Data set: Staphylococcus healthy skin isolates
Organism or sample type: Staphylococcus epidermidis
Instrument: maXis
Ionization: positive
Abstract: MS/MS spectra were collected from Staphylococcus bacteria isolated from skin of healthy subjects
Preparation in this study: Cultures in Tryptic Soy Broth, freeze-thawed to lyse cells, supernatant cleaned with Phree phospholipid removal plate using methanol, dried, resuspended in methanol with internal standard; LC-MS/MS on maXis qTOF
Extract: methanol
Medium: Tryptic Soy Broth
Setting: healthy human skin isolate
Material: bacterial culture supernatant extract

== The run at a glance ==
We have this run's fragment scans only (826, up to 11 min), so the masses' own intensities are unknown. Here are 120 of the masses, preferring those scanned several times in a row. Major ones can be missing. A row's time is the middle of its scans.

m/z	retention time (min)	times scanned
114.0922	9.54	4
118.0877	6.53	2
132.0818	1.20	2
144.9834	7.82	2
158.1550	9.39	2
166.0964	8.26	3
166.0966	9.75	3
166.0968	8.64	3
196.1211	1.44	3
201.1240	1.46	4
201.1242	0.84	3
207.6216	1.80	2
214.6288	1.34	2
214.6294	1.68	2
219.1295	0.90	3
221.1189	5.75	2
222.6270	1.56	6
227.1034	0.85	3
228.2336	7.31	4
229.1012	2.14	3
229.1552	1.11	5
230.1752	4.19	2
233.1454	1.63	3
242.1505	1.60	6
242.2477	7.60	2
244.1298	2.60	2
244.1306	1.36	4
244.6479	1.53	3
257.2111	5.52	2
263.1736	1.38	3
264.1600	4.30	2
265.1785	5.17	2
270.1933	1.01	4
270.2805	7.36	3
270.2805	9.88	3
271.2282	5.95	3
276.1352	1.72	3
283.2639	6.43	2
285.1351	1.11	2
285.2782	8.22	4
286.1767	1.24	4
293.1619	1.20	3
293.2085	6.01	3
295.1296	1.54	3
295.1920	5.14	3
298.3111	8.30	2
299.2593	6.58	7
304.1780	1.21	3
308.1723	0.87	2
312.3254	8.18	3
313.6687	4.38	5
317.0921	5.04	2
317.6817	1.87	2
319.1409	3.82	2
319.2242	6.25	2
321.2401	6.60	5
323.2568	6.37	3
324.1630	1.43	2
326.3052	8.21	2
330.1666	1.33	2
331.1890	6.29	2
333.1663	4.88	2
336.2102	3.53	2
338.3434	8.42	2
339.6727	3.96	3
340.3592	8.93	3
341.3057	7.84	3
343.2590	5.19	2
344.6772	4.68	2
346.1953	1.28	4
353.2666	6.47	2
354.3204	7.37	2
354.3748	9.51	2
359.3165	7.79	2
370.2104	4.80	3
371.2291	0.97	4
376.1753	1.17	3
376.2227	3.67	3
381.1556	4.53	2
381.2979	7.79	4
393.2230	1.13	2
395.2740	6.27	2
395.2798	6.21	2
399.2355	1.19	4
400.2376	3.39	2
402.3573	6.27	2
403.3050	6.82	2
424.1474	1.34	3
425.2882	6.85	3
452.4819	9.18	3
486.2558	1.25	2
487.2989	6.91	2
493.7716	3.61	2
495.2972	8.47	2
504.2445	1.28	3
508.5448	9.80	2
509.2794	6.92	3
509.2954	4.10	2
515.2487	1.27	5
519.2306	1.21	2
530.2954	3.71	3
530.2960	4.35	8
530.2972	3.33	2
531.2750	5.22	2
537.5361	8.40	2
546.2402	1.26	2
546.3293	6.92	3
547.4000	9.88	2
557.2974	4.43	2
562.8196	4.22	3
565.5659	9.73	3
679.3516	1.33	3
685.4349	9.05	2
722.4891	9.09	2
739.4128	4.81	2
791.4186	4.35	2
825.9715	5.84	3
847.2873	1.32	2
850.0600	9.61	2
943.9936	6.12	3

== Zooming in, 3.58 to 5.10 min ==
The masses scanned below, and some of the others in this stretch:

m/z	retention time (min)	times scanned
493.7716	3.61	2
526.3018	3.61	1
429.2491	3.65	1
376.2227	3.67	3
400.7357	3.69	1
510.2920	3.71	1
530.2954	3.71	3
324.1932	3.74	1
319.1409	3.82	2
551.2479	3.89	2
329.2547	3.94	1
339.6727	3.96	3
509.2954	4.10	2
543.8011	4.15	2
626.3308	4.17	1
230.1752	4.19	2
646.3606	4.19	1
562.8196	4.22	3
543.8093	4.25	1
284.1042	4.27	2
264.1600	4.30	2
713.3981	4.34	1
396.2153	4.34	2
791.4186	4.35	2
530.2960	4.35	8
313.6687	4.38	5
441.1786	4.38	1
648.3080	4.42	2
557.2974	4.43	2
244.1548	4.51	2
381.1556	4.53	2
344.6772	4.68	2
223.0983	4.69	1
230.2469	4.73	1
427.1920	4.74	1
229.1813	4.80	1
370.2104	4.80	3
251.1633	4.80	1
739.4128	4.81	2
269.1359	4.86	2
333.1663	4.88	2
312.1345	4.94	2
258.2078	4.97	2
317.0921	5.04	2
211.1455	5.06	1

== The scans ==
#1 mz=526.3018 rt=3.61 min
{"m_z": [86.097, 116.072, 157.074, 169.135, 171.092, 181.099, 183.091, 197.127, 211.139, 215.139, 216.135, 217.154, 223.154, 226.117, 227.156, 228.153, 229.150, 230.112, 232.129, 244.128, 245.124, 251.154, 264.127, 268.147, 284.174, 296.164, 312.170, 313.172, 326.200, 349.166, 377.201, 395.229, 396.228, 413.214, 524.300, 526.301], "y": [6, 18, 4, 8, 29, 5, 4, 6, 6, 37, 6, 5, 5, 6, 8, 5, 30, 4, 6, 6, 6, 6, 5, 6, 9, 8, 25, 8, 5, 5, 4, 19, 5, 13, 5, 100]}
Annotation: By mass alone: 116.072 C5H10NO2+, 86.097 C5H12N+.

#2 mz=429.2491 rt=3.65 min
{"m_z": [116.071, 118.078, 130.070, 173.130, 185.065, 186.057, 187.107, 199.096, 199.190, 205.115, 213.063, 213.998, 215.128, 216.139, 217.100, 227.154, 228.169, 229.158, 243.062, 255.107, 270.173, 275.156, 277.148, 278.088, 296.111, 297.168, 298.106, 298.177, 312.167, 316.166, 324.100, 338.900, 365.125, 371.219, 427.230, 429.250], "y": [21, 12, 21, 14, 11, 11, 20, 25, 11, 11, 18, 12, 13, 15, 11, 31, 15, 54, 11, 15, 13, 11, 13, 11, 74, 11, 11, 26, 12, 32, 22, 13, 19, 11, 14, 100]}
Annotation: By mass alone: 116.071 C5H10NO2+.

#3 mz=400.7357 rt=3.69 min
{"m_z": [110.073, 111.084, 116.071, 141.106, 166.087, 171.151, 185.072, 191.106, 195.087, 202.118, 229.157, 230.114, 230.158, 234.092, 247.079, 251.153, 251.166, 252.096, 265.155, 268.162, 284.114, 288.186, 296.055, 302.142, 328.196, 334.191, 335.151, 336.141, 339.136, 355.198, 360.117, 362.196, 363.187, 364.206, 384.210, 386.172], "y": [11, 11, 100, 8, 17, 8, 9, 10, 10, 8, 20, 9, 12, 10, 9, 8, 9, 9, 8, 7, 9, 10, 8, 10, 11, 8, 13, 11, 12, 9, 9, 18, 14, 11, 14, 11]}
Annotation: By mass alone: 171.151 C9H19N2O+, 116.071 C5H10NO2+.

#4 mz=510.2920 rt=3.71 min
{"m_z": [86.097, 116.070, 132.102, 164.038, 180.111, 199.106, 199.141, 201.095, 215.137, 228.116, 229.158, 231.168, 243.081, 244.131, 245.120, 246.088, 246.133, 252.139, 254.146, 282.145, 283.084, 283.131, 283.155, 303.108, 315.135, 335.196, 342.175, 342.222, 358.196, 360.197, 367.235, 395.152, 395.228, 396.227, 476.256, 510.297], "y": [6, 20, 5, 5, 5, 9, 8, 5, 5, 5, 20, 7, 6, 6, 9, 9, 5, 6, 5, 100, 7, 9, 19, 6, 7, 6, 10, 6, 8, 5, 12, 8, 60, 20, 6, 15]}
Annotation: By mass alone: 116.070 C5H10NO2+, 86.097 C5H12N+.

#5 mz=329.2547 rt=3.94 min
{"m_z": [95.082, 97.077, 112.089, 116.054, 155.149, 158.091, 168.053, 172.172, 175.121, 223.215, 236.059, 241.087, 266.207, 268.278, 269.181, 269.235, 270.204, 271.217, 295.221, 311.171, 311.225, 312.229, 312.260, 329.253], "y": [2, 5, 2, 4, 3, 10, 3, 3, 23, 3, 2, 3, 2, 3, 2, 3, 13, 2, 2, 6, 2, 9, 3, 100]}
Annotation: Likely formula C16H32N4O3 ([M+H]+, ion C16H33N4O3+). Estimated probability 0.94. Class: Carboxylic acids and derivatives.
Peak assignments: 97.077 C5H9N2+ | 158.091 C6H12N3O2+ | 223.215 C14H27N2+ | 269.235 C14H29N4O+ (C2H4O2 lost) | 270.204 C15H28NO3+ (CH5N3 lost) | 312.229 C16H30N3O3+ (NH3 lost) | 329.253 C16H33N4O3+ precursor
Candidates for C16H32N4O3 [M+H]+, with the chance of each: 0.11 C10:0 N-Acyl Arginine, CCCCCCCCCC(=O)NC(CCCNC(=N)N)C(=O)O (in silico) | 0.89 none of these

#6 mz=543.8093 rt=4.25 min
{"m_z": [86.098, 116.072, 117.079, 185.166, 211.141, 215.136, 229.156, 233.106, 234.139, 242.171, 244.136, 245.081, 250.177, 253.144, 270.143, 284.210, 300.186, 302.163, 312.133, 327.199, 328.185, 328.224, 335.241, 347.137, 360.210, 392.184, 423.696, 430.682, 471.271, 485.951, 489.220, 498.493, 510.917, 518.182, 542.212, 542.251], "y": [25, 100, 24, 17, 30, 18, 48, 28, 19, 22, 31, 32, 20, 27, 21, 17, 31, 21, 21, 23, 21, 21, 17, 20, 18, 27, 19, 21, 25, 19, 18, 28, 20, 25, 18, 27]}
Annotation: By mass alone: 116.072 C5H10NO2+, 86.098 C5H12N+.

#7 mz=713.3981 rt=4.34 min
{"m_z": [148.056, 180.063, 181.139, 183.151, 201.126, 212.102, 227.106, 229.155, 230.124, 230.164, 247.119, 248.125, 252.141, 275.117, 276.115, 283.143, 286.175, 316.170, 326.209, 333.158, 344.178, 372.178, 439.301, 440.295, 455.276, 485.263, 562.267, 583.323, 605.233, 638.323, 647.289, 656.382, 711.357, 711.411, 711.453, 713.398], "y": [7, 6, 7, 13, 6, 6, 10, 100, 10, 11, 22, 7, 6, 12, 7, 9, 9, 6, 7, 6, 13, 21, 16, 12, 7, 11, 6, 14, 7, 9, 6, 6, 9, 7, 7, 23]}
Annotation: No confident match or formula.

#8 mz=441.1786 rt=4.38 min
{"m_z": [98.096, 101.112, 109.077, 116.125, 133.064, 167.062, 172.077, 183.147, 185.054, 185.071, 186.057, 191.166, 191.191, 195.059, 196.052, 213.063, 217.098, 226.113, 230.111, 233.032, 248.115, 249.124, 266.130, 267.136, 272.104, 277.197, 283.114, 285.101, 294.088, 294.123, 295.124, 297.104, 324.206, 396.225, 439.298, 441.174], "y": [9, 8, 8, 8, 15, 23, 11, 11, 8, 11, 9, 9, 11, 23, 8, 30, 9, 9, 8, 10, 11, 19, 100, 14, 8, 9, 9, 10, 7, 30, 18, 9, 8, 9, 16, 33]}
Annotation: Neutral losses: C6H10O4 to 295.124. By mass alone: 109.077 C6H9N2+, 98.096 C6H12N+.

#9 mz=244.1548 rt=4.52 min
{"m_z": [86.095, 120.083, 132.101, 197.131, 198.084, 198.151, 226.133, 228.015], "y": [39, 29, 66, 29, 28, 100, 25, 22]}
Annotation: Ion formula probably C12H22NO4+. This scan alone may not settle the call.

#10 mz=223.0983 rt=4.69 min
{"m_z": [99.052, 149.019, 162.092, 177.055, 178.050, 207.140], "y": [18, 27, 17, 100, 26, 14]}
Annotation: Ion formula probably C12H15O4+. This scan alone may not settle the call.

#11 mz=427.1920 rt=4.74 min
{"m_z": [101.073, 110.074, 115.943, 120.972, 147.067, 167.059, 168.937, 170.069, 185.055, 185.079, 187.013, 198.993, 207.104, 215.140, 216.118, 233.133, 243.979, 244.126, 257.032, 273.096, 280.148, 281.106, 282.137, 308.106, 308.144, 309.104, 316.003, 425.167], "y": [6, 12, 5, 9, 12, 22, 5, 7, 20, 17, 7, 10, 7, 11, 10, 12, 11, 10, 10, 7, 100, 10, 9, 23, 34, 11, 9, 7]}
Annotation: Ion formula probably C22H27N4O5+. This scan alone may not settle the call. Estimated probability 0.72.
Peak assignments: 101.073 C4H9N2O+ | 167.059 C11H7N2+ | 185.055 C7H9N2O4+ | 215.140 C10H19N2O3+ | 233.133 C18H17+ | 244.126 C10H18N3O4+ | 273.096 C13H13N4O3+ | 309.104 C21H13N2O+

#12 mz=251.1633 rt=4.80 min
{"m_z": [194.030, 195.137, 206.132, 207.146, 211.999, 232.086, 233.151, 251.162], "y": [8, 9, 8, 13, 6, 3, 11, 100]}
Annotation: Ion formula probably C15H23O3+.

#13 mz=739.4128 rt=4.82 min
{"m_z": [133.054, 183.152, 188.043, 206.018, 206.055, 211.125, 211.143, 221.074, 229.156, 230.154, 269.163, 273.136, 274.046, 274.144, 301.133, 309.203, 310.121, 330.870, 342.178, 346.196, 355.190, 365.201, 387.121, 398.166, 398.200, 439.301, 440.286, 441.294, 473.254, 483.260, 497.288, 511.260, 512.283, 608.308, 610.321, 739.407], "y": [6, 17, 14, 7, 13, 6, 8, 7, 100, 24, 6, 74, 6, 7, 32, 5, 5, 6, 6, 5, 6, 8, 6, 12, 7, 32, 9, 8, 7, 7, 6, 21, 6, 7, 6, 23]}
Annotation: Likely formula C37H54N8O8 ([M+H]+, ion C37H55N8O8+). This scan alone may not settle the call. Estimated probability 0.78.
Peak assignments: 206.055 C9H8N3O3+ | 230.154 C15H20NO+ | 608.308 C32H42N5O7+ | 610.321 C32H44N5O7+ | 739.407 C37H55N8O8+ precursor

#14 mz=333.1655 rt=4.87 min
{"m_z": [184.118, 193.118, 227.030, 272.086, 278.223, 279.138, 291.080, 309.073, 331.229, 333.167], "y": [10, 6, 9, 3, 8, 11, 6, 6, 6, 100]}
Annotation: Ion formula probably C17H26NaO5+. Another ion of the same compound would help confirm this.

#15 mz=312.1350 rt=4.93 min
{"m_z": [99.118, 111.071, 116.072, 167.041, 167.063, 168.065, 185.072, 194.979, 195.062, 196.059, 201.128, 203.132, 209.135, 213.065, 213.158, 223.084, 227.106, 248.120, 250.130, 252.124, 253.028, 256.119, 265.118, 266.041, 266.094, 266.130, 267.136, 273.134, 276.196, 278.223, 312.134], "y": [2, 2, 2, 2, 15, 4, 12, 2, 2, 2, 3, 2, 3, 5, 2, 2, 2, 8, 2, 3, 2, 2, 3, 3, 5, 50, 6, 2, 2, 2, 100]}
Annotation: Likely formula C17H17N3O3 ([M+H]+, ion C17H18N3O3+). Estimated probability 0.87.
Peak assignments: 116.072 C5H10NO2+ | 185.072 C11H9N2O+ | 201.128 C14H17O+ | 213.065 C12H9N2O2+ (C5H9NO lost) | 227.106 C15H15O2+ (C2H3N3O lost) | 248.120 C16H14N3+ (CH2O2 + H2O lost) | 266.094 C15H12N3O2+ (C2H6O lost) | 266.130 C16H16N3O+ (CH2O2 lost) | 312.134 C17H18N3O3+ precursor
Candidates for C17H17N3O3 [M+H]+, with the chance of each: 0.09 CC(C)C(NC(=O)c1nccc2c1[nH]c1ccccc12)C(=O)O (in silico) | 0.05 CC(C)C(NC(=O)c1cc2c(cn1)[nH]c1ccccc12)C(=O)O | 0.86 none of these

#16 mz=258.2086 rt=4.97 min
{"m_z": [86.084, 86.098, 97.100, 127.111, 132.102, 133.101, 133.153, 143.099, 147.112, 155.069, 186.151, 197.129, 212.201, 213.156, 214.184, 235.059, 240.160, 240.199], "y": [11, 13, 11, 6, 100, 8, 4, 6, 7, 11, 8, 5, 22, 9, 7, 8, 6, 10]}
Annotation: Likely formula C14H27NO3 ([M+H]+, ion C14H28NO3+). This scan alone may not settle the call. Estimated probability 0.84.
Peak assignments: 86.098 C5H12N+ | 97.100 C7H13+ | 127.111 C8H15O+ | 132.102 C6H14NO2+ | 133.101 C10H13+ | 212.201 C13H26NO+ (CH2O2 lost)

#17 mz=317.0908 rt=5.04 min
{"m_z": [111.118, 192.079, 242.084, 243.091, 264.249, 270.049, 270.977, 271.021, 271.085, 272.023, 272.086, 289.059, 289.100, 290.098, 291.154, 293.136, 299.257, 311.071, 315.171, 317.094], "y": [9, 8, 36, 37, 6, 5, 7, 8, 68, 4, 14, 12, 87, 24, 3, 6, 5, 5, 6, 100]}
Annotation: Likely formula C19H12N2O3 ([M+H]+, ion C19H13N2O3+). This scan alone may not settle the call. Estimated probability 0.90.
Peak assignments: 192.079 C14H10N+ | 243.091 C17H11N2+ (C2H2O3 lost) | 271.085 C18H11N2O+ (CH2O2 lost) | 289.059 C17H9N2O3+ (C2H4 lost) | 317.094 C19H13N2O3+ precursor
Candidates for C19H12N2O3 [M+H]+, with the chance of each: 0.40 1-benzoyl-9H-pyrido[3,4-b]indole-3-carboxylic acid, O=C(O)c1cc2c([nH]c3ccccc32)c(C(=O)c2ccccc2)n1 | 0.07 O=Cc1c2[nH]c3ccc(O)cc3c2cc2[nH]c3ccc(O)cc3c12 | 0.06 O=Cc1c2[nH]c3ccc(O)cc3c2cc2[nH]c3c(O)cccc3c12 | 0.05 O=Cc1c2[nH]c3c(O)cccc3c2cc2[nH]c3ccc(O)cc3c12 | 0.42 none of these

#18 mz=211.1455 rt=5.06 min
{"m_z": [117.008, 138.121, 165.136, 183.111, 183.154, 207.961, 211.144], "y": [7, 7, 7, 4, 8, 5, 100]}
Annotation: Ion formula probably C11H19N2O2+. This scan alone may not settle the call.

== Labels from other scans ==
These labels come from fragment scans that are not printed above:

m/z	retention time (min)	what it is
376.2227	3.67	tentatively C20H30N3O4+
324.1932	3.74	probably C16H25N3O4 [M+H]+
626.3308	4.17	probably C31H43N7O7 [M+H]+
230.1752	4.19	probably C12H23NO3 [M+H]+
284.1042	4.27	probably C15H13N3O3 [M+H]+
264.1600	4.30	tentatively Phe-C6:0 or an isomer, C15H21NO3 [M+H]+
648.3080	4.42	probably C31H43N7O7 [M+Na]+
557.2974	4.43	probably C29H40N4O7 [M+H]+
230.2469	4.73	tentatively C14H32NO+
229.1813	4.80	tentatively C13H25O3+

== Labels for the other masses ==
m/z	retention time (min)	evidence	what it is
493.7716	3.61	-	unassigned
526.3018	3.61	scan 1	unassigned
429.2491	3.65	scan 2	unassigned
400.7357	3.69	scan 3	unassigned
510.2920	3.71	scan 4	unassigned
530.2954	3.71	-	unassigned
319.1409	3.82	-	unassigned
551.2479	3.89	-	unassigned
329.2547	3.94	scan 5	probably C16H32N4O3 [M+H]+
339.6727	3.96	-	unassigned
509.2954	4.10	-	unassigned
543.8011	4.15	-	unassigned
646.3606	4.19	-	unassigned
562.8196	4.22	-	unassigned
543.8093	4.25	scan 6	unassigned
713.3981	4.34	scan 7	unassigned
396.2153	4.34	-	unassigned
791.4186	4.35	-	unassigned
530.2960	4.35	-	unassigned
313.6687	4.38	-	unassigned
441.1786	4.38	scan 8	unassigned
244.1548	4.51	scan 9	tentatively C12H22NO4+
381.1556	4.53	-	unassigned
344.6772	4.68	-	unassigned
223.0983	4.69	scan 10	tentatively C12H15O4+
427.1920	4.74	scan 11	tentatively C22H27N4O5+
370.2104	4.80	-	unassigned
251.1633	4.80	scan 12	tentatively C15H23O3+
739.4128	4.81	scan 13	probably C37H54N8O8 [M+H]+
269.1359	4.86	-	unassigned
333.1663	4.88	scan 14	tentatively C17H26NaO5+
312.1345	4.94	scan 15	probably C17H17N3O3 [M+H]+
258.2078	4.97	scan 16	probably C14H27NO3 [M+H]+
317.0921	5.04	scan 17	probably C19H12N2O3 [M+H]+
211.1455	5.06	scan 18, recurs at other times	tentatively C11H19N2O2+ (perhaps background, or a peak's tail)